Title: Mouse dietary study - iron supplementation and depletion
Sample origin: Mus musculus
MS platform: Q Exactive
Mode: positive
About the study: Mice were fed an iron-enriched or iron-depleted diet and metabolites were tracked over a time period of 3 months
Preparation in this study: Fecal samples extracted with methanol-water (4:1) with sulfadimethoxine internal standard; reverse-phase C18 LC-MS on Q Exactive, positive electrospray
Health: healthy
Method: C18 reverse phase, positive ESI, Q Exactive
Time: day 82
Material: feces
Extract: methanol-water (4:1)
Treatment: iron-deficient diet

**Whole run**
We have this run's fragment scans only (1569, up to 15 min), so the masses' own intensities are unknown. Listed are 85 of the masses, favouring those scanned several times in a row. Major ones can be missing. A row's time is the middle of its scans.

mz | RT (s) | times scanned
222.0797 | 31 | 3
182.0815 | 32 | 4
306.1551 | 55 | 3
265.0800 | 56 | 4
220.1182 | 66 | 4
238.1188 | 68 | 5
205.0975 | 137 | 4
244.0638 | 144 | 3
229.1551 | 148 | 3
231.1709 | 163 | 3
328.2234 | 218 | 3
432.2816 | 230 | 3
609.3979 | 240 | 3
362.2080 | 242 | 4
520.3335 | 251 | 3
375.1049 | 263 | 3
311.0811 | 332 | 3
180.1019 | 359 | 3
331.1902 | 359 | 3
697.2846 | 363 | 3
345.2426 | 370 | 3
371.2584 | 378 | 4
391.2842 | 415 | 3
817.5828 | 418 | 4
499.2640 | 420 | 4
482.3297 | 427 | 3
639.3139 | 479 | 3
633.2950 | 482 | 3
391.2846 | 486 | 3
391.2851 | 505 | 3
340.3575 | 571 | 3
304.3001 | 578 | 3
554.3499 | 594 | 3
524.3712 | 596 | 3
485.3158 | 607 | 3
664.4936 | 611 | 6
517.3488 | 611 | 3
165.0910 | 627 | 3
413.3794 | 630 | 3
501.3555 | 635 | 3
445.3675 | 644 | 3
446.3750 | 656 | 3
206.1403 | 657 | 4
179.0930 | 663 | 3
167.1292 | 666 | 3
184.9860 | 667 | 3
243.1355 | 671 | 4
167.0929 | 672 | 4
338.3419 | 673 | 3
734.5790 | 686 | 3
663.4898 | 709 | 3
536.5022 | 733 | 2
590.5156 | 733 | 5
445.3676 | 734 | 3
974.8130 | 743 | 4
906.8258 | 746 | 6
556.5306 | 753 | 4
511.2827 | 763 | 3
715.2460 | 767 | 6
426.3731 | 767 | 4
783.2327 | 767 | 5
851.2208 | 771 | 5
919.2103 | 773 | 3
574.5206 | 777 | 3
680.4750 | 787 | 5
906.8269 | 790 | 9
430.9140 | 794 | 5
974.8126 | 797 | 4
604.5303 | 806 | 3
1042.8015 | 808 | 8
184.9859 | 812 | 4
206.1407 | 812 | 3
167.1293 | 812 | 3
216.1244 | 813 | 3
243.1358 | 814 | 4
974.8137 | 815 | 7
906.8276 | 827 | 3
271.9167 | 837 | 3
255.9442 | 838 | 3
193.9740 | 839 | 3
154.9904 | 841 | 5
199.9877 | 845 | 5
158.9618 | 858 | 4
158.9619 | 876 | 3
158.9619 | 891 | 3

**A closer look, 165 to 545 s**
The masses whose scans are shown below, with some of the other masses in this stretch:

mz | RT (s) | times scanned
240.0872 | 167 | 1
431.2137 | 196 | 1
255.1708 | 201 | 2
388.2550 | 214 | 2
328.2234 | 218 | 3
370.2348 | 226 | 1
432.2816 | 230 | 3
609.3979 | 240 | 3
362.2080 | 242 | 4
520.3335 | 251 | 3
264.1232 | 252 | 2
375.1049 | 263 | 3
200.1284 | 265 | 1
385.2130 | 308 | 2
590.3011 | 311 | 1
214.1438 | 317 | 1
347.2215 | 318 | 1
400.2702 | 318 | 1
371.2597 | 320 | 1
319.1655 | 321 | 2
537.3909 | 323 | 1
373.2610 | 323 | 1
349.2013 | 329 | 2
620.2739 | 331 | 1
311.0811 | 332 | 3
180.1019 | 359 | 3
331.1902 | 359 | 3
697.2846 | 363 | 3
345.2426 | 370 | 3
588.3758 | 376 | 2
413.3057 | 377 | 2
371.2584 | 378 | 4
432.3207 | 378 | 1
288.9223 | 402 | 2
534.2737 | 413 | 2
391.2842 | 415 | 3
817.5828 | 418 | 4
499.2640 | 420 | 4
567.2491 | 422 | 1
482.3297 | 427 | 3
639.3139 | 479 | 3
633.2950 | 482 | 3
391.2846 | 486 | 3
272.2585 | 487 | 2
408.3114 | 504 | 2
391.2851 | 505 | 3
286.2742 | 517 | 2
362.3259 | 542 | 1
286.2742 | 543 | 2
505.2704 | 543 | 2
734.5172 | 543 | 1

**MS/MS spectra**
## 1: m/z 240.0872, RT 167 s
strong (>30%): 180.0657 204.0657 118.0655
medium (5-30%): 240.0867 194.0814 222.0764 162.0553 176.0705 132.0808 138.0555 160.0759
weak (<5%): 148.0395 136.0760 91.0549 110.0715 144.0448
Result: C11H14NO5+; most likely C11H13NO5 as [M+H]+. No structure assigned.
Annotated peaks:
240.0867 precursor
222.0764 C11H12NO4+ loss of H2O
204.0657 C11H10NO3+ loss of 2 H2O
194.0814 C10H12NO3+ loss of CH2O2
180.0657 C9H10NO3+ loss of C2H4O2
176.0705 C10H10NO2+ loss of CH2O2 + H2O
162.0553 C9H8NO2+ loss of C2H6O3
160.0759 C10H10NO+ loss of CH4O4
148.0395 C8H6NO2+ loss of C3H8O3
138.0555 C7H8NO2+
136.0760 C8H10NO+
132.0808 C9H10N+
118.0655 C8H8N+

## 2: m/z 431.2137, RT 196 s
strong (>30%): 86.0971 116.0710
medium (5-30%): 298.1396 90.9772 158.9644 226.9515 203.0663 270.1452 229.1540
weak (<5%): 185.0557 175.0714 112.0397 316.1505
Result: C18H31N4O8+; most likely C18H30N4O8 as [M+H]+. No structure assigned. Class: Polypeptides.
Structure candidates for C18H30N4O8 [M+H]+, most likely first:
0.05 CC(C)CC(NC(=O)C(CO)NC(=O)C(N)CC(=O)O)C(=O)N1CCCC1C(=O)O (in silico)
0.05 CCC(C)C(NC(=O)C(CO)NC(=O)C(N)CC(=O)O)C(=O)N1CCCC1C(=O)O (in silico)
0.04 CC(C)CC(NC(=O)C(CC(=O)O)NC(=O)C(N)CO)C(=O)N1CCCC1C(=O)O (in silico)
0.86 other
Annotated peaks:
298.1396 C13H20N3O5+
270.1452 C12H20N3O4+
203.0663 C7H11N2O5+
185.0557 C7H9N2O4+
175.0714 C6H11N2O4+
116.0710 C5H10NO2+
86.0971 C5H12N+

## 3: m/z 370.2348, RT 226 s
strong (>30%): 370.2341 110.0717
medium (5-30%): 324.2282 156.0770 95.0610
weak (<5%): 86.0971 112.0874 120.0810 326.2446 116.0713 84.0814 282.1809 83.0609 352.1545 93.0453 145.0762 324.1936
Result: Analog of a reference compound (CCCCCCCCCCCC(=O)NC(Cc1c[nH]cn1)C(=O)O); mass difference +31.9898, +O2. That gives C18H31N3O5 ([M+H]+). Treat the relationship as a lead only.
Annotated peaks:
370.2341 precursor
324.2282 C17H30N3O3+ loss of CH2O2
156.0770 C6H10N3O2+
112.0874 C5H10N3+
110.0717 C5H8N3+
95.0610 C5H7N2+
93.0453 C5H5N2+
83.0609 C4H7N2+

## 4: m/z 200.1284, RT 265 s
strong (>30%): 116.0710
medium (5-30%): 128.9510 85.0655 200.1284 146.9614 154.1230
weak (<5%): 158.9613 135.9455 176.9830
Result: C10H18NO3+; most likely C10H17NO3 as [M+H]+. No structure assigned. Class: Carboxylic acids and derivatives.
Structure candidates for C10H17NO3 [M+H]+, most likely first:
0.15 1-(3-methylbutanoyl)pyrrolidine-2-carboxylic acid, CC(C)CC(=O)N1CCCC1C(=O)O
0.06 1-(2-methylbutanoyl)pyrrolidine-2-carboxylic acid, CCC(C)C(=O)N1CCCC1C(=O)O
0.03 1-pentanoylpyrrolidine-2-carboxylic acid, CCCCC(=O)N1CCCC1C(=O)O (in silico)
0.76 other
Annotated peaks:
200.1284 precursor
154.1230 C9H16NO+ loss of CH2O2
116.0710 C5H10NO2+ loss of C5H8O
85.0655 C5H9O+

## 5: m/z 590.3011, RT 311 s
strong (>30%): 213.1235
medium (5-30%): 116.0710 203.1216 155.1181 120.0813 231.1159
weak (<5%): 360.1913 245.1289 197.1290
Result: C29H44N5O6S+; most likely C29H43N5O6S as [M+H]+. No structure assigned. Class: Polypeptides.
Structure candidates for C29H43N5O6S [M+H]+, most likely first:
0.20 CSCCC(NC(=O)C(N)C(C)C)C(=O)NC(Cc1ccccc1)C(=O)N1CCCC1C(=O)N1CCCC1C(=O)O (in silico)
0.80 other
Annotated peaks:
245.1289 C14H17N2O2+
213.1235 C10H17N2O3+
203.1216 C9H19N2OS+
155.1181 C8H15N2O+
120.0813 C8H10N+
116.0710 C5H10NO2+

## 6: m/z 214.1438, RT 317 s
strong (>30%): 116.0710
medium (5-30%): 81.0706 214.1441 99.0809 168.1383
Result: C11H20NO3+; most likely C11H19NO3 as [M+H]+. No structure assigned. Class: Carboxylic acids and derivatives.
Structure candidates for C11H19NO3 [M+H]+, most likely first:
0.10 1-(4-methylpentanoyl)pyrrolidine-2-carboxylic acid, CC(C)CCC(=O)N1CCCC1C(=O)O (in silico)
0.04 1-hexanoylpyrrolidine-2-carboxylic acid, CCCCCC(=O)N1CCCC1C(=O)O
0.86 other
Annotated peaks:
214.1441 precursor
168.1383 C10H18NO+ loss of CH2O2
116.0710 C5H10NO2+ loss of C6H10O
99.0809 C6H11O+
81.0706 C6H9+

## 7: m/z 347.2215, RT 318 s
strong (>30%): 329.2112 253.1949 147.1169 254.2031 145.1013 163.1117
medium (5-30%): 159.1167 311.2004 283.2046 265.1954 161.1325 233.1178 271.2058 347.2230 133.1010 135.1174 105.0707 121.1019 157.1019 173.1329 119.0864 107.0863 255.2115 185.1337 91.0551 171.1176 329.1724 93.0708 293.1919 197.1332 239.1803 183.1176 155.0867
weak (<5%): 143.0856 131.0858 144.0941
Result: Level 3: related to the [M+H-H2O]+ ion of a known compound, CC1(C(=O)O)CCCC2(C)C1CCC13CC(CCC21)C1(CO)OC31, with +CH2O (+30.0106 Da). That gives C21H31O4+. The link is tentative.
Annotated peaks:
347.2230 precursor
329.2112 C21H29O3+ loss of H2O
311.2004 C21H27O2+ loss of 2 H2O
271.2058 C19H27O+ loss of C2H4O3
254.2031 C19H26+•
253.1949 C19H25+ loss of C2H6O4
197.1332 C15H17+
185.1337 C14H17+
183.1176 C14H15+
173.1329 C13H17+
171.1176 C13H15+
163.1117 C11H15O+
159.1167 C12H15+
157.1019 C12H13+
155.0867 C12H11+
147.1169 C11H15+
145.1013 C11H13+
143.0856 C11H11+
135.1174 C10H15+
133.1010 C10H13+
131.0858 C10H11+
121.1019 C9H13+
119.0864 C9H11+
107.0863 C8H11+
105.0707 C8H9+
93.0708 C7H9+
91.0551 C7H7+

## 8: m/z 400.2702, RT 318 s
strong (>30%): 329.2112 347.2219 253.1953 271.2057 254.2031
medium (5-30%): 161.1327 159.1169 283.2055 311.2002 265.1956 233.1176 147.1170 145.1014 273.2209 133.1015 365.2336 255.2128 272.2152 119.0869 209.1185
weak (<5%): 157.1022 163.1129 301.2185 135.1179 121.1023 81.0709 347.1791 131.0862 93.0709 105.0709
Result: Tentatively CC12CCC(O)CC1CCC1C2C(O)CC2(C)C1CCC2(O)C(O)C(=O)O or a related isomer (C21H34O6, [M+NH4]+). Class: Steroids and steroid derivatives.
Structure candidates for C21H34O6 [M+NH4]+, most likely first:
0.37 CC12CCC(O)CC1CCC1C2C(O)CC2(C)C1CCC2(O)C(O)C(=O)O
0.63 other
Annotated peaks:
365.2336 C21H33O5+ loss of H2O + NH3
347.2219 C21H31O4+ loss of 2 H2O + NH3
329.2112 C21H29O3+
311.2002 C21H27O2+
283.2055 C20H27O+
273.2209 C19H29O+
271.2057 C19H27O+
265.1956 C20H25+
254.2031 C19H26+•
253.1953 C19H25+
209.1185 C12H17O3+
163.1129 C11H15O+
161.1327 C12H17+
159.1169 C12H15+
157.1022 C12H13+
147.1170 C11H15+
145.1014 C11H13+
135.1179 C10H15+
133.1015 C10H13+
119.0869 C9H11+

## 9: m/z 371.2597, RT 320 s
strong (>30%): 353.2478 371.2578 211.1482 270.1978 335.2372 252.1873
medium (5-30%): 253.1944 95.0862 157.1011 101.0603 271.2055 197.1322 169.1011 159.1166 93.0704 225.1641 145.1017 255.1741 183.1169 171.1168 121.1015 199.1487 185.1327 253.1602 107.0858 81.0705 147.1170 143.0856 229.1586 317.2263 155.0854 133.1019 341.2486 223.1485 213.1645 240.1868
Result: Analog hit: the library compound | CC(CCC(=O)O)C1C(O)CC2C3C(O)CC4CC(O)CCC4(C)C3CCC21C | [M+H-2H2O]+ | delta -2.0157 | -H2. That gives C24H35O3+. Treat the relationship as a lead only.
Annotated peaks:
371.2578 precursor
353.2478 C24H33O2+ loss of H2O
335.2372 C24H31O+ loss of 2 H2O
317.2263 C24H29+ loss of 3 H2O
252.1873 C19H24+•
229.1586 C16H21O+
225.1641 C17H21+
223.1485 C17H19+
213.1645 C16H21+
211.1482 C16H19+
199.1487 C15H19+
197.1322 C15H17+
185.1327 C14H17+
183.1169 C14H15+
171.1168 C13H15+
169.1011 C13H13+
159.1166 C12H15+
157.1011 C12H13+
155.0854 C12H11+
147.1170 C11H15+
145.1017 C11H13+
143.0856 C11H11+
133.1019 C10H13+
121.1015 C9H13+
107.0858 C8H11+
101.0603 C5H9O2+
95.0862 C7H11+
93.0704 C7H9+

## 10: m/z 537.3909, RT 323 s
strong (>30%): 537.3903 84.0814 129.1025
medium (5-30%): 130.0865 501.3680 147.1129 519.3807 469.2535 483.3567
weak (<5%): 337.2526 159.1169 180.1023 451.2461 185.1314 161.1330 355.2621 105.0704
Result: C30H53N2O6+; most likely C30H52N2O6 as [M+H]+. No structure assigned. Class: Steroids and steroid derivatives.
Annotated peaks:
537.3903 precursor
519.3807 C30H51N2O5+ loss of H2O
501.3680 C30H49N2O4+ loss of 2 H2O
483.3567 C27H49NO6+•
159.1169 C12H15+
147.1129 C6H15N2O2+
130.0865 C6H12NO2+
129.1025 C6H13N2O+
84.0814 C5H10N+

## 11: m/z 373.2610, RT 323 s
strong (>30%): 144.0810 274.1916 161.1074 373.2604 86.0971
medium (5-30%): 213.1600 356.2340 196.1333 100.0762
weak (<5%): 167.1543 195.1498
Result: C21H33N4O2+; most likely C21H32N4O2 as [M+H]+. No structure assigned. Class: Carboxylic acids and derivatives.
Annotated peaks:
373.2604 precursor
356.2340 C21H30N3O2+ loss of NH3
274.1916 C16H24N3O+ loss of C5H9NO
213.1600 C11H21N2O2+
196.1333 C11H18NO2+
195.1498 C11H19N2O+
167.1543 C10H19N2+
161.1074 C10H13N2+
144.0810 C10H10N+
100.0762 C5H10NO+
86.0971 C5H12N+

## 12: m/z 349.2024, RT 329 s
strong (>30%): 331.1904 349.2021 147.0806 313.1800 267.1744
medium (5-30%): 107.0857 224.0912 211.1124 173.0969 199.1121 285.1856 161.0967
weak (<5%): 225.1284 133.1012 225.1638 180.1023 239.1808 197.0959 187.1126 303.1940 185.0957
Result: C20H29O5+; most likely C20H28O5 as [M+H]+. No structure assigned.
Annotated peaks:
349.2021 precursor
331.1904 C20H27O4+ loss of H2O
313.1800 C20H25O3+ loss of 2 H2O
285.1856 C19H25O2+ loss of CH2O2 + H2O
267.1744 C19H23O+
225.1638 C17H21+
199.1121 C14H15O+
173.0969 C12H13O+
161.0967 C11H13O+
147.0806 C10H11O+
133.1012 C10H13+
107.0857 C8H11+

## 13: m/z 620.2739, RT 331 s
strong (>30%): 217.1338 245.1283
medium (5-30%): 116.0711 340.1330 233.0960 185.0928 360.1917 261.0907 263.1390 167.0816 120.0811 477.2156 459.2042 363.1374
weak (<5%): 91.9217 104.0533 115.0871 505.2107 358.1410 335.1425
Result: C29H42N5O8S+; most likely C29H41N5O8S as [M+H]+. No structure assigned. Class: Polypeptides.
Structure candidates for C29H41N5O8S [M+H]+, most likely first:
0.23 CSCCC(NC(=O)C(N)CCC(=O)O)C(=O)N1CCCC1C(=O)NC(Cc1ccccc1)C(=O)N1CCCC1C(=O)O (in silico)
0.77 other
Annotated peaks:
477.2156 C26H29N4O5+
263.1390 C14H19N2O3+
245.1283 C14H17N2O2+
217.1338 C13H17N2O+
185.0928 C8H13N2O3+
167.0816 C8H11N2O2+
120.0811 C8H10N+
116.0711 C5H10NO2+

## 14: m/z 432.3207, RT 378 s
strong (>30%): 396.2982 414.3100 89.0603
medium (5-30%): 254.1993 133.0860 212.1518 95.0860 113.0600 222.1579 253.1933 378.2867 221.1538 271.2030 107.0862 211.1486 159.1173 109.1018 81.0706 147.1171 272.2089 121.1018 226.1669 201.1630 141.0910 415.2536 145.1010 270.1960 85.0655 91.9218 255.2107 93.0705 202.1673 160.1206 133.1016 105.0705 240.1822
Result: Best ion formula, uncertain: C27H43O4+. What was isolated is the M+1 isotope of that ion.

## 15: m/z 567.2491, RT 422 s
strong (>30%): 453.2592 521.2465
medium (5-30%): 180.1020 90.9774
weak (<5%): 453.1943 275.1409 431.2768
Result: Neutral losses: CH2O2 to 521.2465. Formula candidates: C26H39N4O8S+ 0.31.

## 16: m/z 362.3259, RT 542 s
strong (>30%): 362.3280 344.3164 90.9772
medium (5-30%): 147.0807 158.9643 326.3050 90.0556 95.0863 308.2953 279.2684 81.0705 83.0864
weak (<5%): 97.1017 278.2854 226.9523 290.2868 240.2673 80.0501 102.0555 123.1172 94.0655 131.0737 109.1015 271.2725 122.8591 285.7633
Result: Best ion formula, uncertain: C20H44NO4+.
Annotated peaks:
362.3280 precursor
344.3164 C20H42NO3+ loss of H2O
326.3050 C20H40NO2+ loss of 2 H2O
308.2953 C20H38NO+ loss of 3 H2O
279.2684 C19H35O+
278.2854 C19H36N+
123.1172 C9H15+
109.1015 C8H13+
102.0555 C4H8NO2+
97.1017 C7H13+
95.0863 C7H11+
94.0655 C6H8N+
90.0556 C3H8NO2+
83.0864 C6H11+
81.0705 C6H9+
80.0501 C5H6N+

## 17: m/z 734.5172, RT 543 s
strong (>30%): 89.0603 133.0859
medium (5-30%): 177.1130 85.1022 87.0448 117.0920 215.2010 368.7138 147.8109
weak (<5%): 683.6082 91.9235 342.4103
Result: Fragments with one fitting formula: 117.0920 C6H13O2+, 89.0603 C4H9O2+, 87.0448 C4H7O2+. Often a marker: 89.0603 (polyethylene glycol unit); isomers are possible. Formula candidates: C42H72NO9+ 0.18.

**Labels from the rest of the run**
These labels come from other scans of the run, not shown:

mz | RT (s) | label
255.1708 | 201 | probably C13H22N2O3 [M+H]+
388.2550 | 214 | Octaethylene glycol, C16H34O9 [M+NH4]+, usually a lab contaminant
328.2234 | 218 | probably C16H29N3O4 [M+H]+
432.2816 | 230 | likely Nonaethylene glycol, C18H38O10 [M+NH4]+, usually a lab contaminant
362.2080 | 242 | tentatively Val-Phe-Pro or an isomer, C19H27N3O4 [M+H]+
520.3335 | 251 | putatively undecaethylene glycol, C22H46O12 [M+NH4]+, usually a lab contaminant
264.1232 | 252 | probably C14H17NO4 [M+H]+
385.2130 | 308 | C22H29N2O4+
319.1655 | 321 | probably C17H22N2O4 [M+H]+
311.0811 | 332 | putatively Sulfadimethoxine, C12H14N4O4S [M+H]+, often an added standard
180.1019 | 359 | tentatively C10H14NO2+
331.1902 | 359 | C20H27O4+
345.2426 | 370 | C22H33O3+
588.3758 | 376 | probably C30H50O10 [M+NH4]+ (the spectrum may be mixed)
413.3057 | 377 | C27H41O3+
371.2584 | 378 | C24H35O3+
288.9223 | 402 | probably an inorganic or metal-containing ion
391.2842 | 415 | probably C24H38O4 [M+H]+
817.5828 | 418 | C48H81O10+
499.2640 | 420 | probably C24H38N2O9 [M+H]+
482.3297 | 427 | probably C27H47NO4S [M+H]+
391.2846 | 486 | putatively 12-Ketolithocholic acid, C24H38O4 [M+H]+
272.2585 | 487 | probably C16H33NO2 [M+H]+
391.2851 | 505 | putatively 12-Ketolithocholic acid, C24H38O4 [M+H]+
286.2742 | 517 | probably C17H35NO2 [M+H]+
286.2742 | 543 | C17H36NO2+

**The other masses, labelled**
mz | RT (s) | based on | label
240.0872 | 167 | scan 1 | probably C11H13NO5 [M+H]+
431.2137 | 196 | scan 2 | probably C18H30N4O8 [M+H]+
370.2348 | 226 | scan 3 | probably C18H31N3O5 [M+H]+
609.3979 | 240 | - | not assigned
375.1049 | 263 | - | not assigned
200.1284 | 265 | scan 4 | probably C10H17NO3 [M+H]+
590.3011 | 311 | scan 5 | probably C29H43N5O6S [M+H]+
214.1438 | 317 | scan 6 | probably C11H19NO3 [M+H]+
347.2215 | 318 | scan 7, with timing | probably [M+H-2H2O]+ of the molecule that gives 400.2702 (C21H34O6)
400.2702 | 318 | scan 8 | tentatively CC12CCC(O)CC1CCC1C2C(O)CC2(C)C1CCC2(O)C(O)C(=O)O or an isomer, C21H34O6 [M+NH4]+
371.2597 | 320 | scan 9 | C24H35O3+
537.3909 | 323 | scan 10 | probably C30H52N2O6 [M+H]+
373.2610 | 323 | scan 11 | probably C21H32N4O2 [M+H]+
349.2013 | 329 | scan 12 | probably C20H28O5 [M+H]+
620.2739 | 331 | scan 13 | probably C29H41N5O8S [M+H]+
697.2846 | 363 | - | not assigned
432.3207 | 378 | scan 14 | perhaps an isotope peak of C27H43O4+
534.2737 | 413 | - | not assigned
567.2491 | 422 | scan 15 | not assigned
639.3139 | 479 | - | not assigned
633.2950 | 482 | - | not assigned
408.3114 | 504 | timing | probably [M+NH4]+ of the molecule that gives 391.2851 (putatively 12-Ketolithocholic acid)
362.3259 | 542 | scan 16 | tentatively C20H44NO4+
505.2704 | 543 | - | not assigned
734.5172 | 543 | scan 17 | not assigned

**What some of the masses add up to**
- At 318 s, 2 masses probably come from one molecule, tentatively CC12CCC(O)CC1CCC1C2C(O)CC2(C)C1CCC2(O)C(O)C(=O)O or an isomer (C21H34O6): 400.2702 [M+NH4]+ and 347.2215 [M+H-2H2O]+.
- At 505 s, 2 masses probably come from one molecule, putatively 12-Ketolithocholic acid (C24H38O4): 391.2851 [M+H]+ and 408.3114 [M+NH4]+.